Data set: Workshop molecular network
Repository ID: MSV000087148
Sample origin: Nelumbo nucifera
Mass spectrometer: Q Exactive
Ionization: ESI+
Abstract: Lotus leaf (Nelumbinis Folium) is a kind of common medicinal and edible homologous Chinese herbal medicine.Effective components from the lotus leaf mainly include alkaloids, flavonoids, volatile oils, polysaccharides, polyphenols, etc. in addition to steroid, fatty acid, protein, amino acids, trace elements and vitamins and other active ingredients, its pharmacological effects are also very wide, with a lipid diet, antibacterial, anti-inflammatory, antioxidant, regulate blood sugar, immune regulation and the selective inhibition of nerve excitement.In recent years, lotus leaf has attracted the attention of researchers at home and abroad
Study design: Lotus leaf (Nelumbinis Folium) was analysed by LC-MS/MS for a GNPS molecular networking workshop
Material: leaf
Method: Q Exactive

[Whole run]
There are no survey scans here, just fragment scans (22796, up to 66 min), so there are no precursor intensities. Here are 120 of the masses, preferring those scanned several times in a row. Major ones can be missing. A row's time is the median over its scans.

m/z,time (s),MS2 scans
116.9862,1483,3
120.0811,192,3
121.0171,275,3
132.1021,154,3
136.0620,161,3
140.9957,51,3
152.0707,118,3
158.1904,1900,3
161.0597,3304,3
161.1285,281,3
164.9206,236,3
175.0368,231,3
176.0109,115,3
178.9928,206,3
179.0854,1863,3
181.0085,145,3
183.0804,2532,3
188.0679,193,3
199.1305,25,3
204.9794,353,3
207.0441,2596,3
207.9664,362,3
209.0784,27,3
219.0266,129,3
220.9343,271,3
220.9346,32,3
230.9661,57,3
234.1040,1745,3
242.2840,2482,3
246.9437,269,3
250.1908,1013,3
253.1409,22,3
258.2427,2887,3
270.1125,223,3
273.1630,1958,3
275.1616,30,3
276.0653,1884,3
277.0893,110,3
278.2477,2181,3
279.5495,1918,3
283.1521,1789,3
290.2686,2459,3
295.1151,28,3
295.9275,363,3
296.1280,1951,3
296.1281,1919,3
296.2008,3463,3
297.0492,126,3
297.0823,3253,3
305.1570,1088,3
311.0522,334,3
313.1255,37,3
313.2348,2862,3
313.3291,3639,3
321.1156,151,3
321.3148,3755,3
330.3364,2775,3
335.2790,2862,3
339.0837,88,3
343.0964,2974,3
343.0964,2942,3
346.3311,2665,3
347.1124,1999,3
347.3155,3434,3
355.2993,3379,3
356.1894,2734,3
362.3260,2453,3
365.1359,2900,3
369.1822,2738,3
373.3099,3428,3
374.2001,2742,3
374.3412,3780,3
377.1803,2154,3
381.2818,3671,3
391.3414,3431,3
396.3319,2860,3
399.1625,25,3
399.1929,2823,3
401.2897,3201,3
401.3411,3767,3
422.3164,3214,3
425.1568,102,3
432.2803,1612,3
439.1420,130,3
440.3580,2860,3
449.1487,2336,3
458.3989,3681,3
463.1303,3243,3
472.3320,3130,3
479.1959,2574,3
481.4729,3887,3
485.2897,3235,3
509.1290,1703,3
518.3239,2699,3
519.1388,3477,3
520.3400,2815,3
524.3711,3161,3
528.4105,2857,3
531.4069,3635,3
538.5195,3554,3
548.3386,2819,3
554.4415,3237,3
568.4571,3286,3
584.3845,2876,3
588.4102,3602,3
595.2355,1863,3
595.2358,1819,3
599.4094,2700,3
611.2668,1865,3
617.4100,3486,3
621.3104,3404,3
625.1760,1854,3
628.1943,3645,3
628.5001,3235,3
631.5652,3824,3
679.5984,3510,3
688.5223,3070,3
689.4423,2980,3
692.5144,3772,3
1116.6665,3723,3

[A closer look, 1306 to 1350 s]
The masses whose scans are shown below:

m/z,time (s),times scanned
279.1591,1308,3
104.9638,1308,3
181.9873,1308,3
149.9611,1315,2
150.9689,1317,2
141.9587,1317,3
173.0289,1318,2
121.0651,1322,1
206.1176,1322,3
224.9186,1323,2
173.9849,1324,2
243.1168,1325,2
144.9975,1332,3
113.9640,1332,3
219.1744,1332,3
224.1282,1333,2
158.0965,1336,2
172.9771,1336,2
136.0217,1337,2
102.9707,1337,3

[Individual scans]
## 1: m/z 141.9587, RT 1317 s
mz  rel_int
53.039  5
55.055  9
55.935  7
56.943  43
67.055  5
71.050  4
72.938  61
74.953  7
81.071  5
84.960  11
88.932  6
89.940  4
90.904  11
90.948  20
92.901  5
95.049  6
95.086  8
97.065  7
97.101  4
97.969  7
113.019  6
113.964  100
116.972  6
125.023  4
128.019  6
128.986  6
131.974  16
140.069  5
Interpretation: Likely inorganic or metal-containing ion. Confidence 0.80.

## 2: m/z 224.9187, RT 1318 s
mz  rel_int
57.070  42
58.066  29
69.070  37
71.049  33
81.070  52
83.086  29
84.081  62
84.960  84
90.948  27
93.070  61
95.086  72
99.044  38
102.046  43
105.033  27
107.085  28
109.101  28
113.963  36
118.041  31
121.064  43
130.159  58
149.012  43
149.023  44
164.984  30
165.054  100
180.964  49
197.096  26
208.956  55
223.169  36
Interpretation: Unknown.

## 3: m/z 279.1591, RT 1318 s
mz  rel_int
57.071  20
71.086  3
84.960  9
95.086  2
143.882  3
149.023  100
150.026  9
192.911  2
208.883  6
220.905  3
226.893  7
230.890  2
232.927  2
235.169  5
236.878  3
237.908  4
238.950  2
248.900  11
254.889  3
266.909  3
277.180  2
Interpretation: C16H23O4+; most likely C16H22O4 as [M+H]+. No structure assigned. Confidence 0.74.
Peak assignments: 235.169: C15H23O2+ | 149.023: C8H5O3+ | 57.071: C4H9+
Candidates for C16H22O4 [M+H]+, with the chance of each: 10% Octyl hydrogen phthalate, CCCCCCCCOC(=O)c1ccccc1C(=O)O | 8% Diisobutyl phthalate, CC(C)COC(=O)c1ccccc1C(=O)OCC(C)C | 6% MEHP, CCCCC(CC)COC(=O)c1ccccc1C(=O)O | 6% Dibutyl phthalate, CCCCOC(=O)c1ccccc1C(=O)OCCCC | 70% something else

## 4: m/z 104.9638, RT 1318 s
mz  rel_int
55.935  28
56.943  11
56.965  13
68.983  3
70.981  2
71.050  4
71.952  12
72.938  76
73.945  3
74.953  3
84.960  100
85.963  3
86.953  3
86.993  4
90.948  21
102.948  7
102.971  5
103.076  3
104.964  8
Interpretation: Likely inorganic or metal-containing ion. Confidence 0.80.

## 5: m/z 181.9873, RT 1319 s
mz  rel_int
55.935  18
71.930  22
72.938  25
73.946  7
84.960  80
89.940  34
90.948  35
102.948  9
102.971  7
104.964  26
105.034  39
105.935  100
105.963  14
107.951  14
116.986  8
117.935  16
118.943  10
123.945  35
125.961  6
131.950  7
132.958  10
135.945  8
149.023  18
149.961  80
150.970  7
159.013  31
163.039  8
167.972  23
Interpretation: Likely inorganic or metal-containing ion. Confidence 0.80.

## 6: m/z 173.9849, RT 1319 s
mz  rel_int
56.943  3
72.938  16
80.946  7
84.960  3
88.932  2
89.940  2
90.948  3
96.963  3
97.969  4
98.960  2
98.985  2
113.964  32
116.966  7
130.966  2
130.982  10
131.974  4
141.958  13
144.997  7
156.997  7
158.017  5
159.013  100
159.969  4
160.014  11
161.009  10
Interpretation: Likely inorganic or metal-containing ion. Confidence 0.80.

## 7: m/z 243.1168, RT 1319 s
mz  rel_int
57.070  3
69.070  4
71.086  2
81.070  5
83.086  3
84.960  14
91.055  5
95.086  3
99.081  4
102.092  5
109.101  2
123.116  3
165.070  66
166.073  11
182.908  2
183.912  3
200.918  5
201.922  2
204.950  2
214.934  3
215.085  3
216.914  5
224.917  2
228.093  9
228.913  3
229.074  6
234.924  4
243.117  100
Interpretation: [M+H-H2O]+ of C19H16O; best candidate, uncertain: Triphenylmethanol, OC(c1ccccc1)(c1ccccc1)c1ccccc1. Confidence 0.56.
Peak assignments: 243.117: C19H15+ (precursor) | 228.093: C18H12+• | 215.085: C17H11+ | 165.070: C13H9+ | 91.055: C7H7+
Candidates, with the chance of each: 56% Triphenylmethanol, OC(c1ccccc1)(c1ccccc1)c1ccccc1 as [M+H-H2O]+ | 3% 9-phenyl-9H-fluorene, c1ccc(C2c3ccccc3-c3ccccc32)cc1 as [M+H]+ | 41% something else

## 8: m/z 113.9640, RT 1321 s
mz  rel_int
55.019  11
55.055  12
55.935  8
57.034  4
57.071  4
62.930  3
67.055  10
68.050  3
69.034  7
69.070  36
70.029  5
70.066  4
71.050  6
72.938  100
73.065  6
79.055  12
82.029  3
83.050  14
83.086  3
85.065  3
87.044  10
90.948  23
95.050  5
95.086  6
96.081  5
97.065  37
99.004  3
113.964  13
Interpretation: Reads as iron adduct ion (FeC2H4NO+). Confidence 0.97.

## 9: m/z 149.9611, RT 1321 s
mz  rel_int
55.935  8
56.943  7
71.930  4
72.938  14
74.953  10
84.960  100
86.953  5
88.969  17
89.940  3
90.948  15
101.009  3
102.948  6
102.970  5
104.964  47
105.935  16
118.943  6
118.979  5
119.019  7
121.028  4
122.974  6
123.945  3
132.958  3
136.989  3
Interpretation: Likely inorganic or metal-containing ion. Confidence 0.80.

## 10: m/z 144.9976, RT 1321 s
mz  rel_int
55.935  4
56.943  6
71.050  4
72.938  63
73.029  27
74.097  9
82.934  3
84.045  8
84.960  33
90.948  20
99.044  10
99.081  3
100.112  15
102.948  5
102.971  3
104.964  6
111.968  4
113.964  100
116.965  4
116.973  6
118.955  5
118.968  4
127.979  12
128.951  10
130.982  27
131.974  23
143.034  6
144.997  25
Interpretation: Likely inorganic or metal-containing ion. Confidence 0.80.

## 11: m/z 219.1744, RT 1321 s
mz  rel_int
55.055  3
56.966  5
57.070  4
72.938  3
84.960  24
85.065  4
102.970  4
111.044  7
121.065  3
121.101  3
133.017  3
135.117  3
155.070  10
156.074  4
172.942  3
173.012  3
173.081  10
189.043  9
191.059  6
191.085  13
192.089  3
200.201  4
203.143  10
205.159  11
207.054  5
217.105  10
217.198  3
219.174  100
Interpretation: The ion is C15H23O+.

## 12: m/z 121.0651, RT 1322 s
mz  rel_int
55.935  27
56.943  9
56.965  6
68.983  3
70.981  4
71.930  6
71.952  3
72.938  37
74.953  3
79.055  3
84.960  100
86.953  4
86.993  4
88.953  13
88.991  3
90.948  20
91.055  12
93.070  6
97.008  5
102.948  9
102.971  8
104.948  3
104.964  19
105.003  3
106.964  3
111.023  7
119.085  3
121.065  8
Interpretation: Ion formula probably C8H9O+. This spectrum alone may not be enough to confirm it. Much of the strong signal is not assigned to this ion.

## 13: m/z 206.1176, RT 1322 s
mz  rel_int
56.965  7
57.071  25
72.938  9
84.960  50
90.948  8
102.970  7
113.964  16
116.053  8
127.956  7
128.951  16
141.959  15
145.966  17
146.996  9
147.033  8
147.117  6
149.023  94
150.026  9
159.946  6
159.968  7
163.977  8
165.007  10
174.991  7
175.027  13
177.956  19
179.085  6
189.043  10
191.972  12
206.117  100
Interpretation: By mass alone: 147.117 C11H15+.

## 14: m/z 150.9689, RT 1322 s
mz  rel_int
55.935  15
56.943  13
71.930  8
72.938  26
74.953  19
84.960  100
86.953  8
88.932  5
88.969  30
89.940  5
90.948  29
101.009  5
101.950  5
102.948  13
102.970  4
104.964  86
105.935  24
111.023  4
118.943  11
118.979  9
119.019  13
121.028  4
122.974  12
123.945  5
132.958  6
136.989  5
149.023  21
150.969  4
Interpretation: Likely inorganic or metal-containing ion. Confidence 0.80.

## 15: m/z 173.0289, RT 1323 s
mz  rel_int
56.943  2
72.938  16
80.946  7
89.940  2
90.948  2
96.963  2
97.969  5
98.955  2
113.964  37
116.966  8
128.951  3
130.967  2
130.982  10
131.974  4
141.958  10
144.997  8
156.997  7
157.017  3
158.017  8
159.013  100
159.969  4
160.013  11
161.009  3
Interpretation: Likely inorganic or metal-containing ion. Confidence 0.80.

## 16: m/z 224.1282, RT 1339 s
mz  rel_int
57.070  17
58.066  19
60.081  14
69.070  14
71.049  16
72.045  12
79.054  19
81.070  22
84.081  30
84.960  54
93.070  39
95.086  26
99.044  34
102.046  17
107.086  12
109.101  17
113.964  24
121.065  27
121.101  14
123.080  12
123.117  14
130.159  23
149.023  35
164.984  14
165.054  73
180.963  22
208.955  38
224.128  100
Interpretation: Ion formula probably C12H18NO3+. Confidence 0.81.
Peak assignments: 224.128: C12H18NO3+ (precursor) | 165.054: C9H9O3+ | 123.117: C9H15+ | 123.080: C8H11O+ | 121.101: C9H13+ | 121.065: C8H9O+ | 109.101: C8H13+ | 107.086: C8H11+ | 102.046: C8H6+• | 99.044: C5H7O2+ | 95.086: C7H11+ | 93.070: C7H9+ | 81.070: C6H9+ | 79.054: C6H7+ | 71.049: C4H7O+ | 69.070: C5H9+ | 57.070: C4H9+

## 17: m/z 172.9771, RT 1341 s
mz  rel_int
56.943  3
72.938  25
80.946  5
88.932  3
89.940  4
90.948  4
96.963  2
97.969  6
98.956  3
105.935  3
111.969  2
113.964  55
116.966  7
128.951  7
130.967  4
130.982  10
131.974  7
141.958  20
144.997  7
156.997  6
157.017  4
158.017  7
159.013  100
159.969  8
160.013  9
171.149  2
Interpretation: Likely inorganic or metal-containing ion. Confidence 0.80.

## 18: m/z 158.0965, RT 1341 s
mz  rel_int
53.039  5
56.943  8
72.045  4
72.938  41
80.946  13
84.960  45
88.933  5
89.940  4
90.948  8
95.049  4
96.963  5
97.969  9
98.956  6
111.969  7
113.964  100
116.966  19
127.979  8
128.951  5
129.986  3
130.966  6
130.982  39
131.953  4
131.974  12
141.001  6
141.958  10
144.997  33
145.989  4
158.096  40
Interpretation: Likely inorganic or metal-containing ion. Confidence 0.80.

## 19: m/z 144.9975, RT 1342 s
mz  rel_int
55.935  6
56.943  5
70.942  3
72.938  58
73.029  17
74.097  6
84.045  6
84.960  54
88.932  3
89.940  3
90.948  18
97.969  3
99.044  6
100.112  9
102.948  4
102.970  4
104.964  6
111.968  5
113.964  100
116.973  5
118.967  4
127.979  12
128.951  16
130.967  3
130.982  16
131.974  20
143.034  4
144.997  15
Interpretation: Likely inorganic or metal-containing ion. Confidence 0.80.

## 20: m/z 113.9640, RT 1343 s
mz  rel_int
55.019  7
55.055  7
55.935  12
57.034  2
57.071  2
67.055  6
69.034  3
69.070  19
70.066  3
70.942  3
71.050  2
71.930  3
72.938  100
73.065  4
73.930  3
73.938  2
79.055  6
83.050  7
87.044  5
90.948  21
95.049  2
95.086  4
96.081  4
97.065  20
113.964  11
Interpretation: Reads as iron adduct ion (FeC2H4NO+). Confidence 0.95.

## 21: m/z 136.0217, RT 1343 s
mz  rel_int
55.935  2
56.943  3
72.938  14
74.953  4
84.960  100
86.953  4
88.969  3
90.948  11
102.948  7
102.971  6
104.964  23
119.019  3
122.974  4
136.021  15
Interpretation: Likely inorganic or metal-containing ion. Confidence 0.80.

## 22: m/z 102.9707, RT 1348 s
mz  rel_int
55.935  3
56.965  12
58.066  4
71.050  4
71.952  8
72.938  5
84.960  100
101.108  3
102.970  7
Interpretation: Likely inorganic or metal-containing ion. Confidence 0.80.

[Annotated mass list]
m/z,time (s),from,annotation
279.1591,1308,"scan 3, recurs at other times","probably C16H22O4 [M+H]+ (perhaps background, or a peak's tail)"
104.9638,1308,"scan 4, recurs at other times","probably an inorganic or metal-containing ion (perhaps background, or a peak's tail)"
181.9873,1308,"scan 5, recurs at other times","probably an inorganic or metal-containing ion (perhaps background, or a peak's tail)"
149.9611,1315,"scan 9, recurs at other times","probably an inorganic or metal-containing ion (perhaps background, or a peak's tail)"
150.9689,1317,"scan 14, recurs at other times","probably an inorganic or metal-containing ion (perhaps background, or a peak's tail)"
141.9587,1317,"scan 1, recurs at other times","probably an inorganic or metal-containing ion (perhaps background, or a peak's tail)"
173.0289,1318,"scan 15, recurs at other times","probably an inorganic or metal-containing ion (perhaps background, or a peak's tail)"
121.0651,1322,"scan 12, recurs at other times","tentatively C8H9O+ (the spectrum may be mixed) (perhaps background, or a peak's tail)"
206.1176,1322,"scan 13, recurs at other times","no label (perhaps background, or a peak's tail)"
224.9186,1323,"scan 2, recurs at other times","no label (perhaps background, or a peak's tail)"
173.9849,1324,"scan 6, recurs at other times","probably an inorganic or metal-containing ion (perhaps background, or a peak's tail)"
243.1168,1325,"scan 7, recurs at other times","tentatively Triphenylmethanol, C19H16O [M+H-H2O]+ (perhaps background, or a peak's tail)"
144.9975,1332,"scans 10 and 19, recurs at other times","probably an inorganic or metal-containing ion (perhaps background, or a peak's tail)"
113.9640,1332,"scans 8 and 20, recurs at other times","probably an iron adduct ion (perhaps background, or a peak's tail)"
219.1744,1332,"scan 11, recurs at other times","probably C15H23O+ (perhaps background, or a peak's tail)"
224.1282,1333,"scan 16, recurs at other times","tentatively C12H18NO3+ (perhaps background, or a peak's tail)"
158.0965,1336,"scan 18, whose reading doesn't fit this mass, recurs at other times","no label (perhaps background, or a peak's tail)"
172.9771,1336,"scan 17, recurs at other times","probably an inorganic or metal-containing ion (perhaps background, or a peak's tail)"
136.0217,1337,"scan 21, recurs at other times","probably an inorganic or metal-containing ion (perhaps background, or a peak's tail)"
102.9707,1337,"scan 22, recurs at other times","probably an inorganic or metal-containing ion (perhaps background, or a peak's tail)"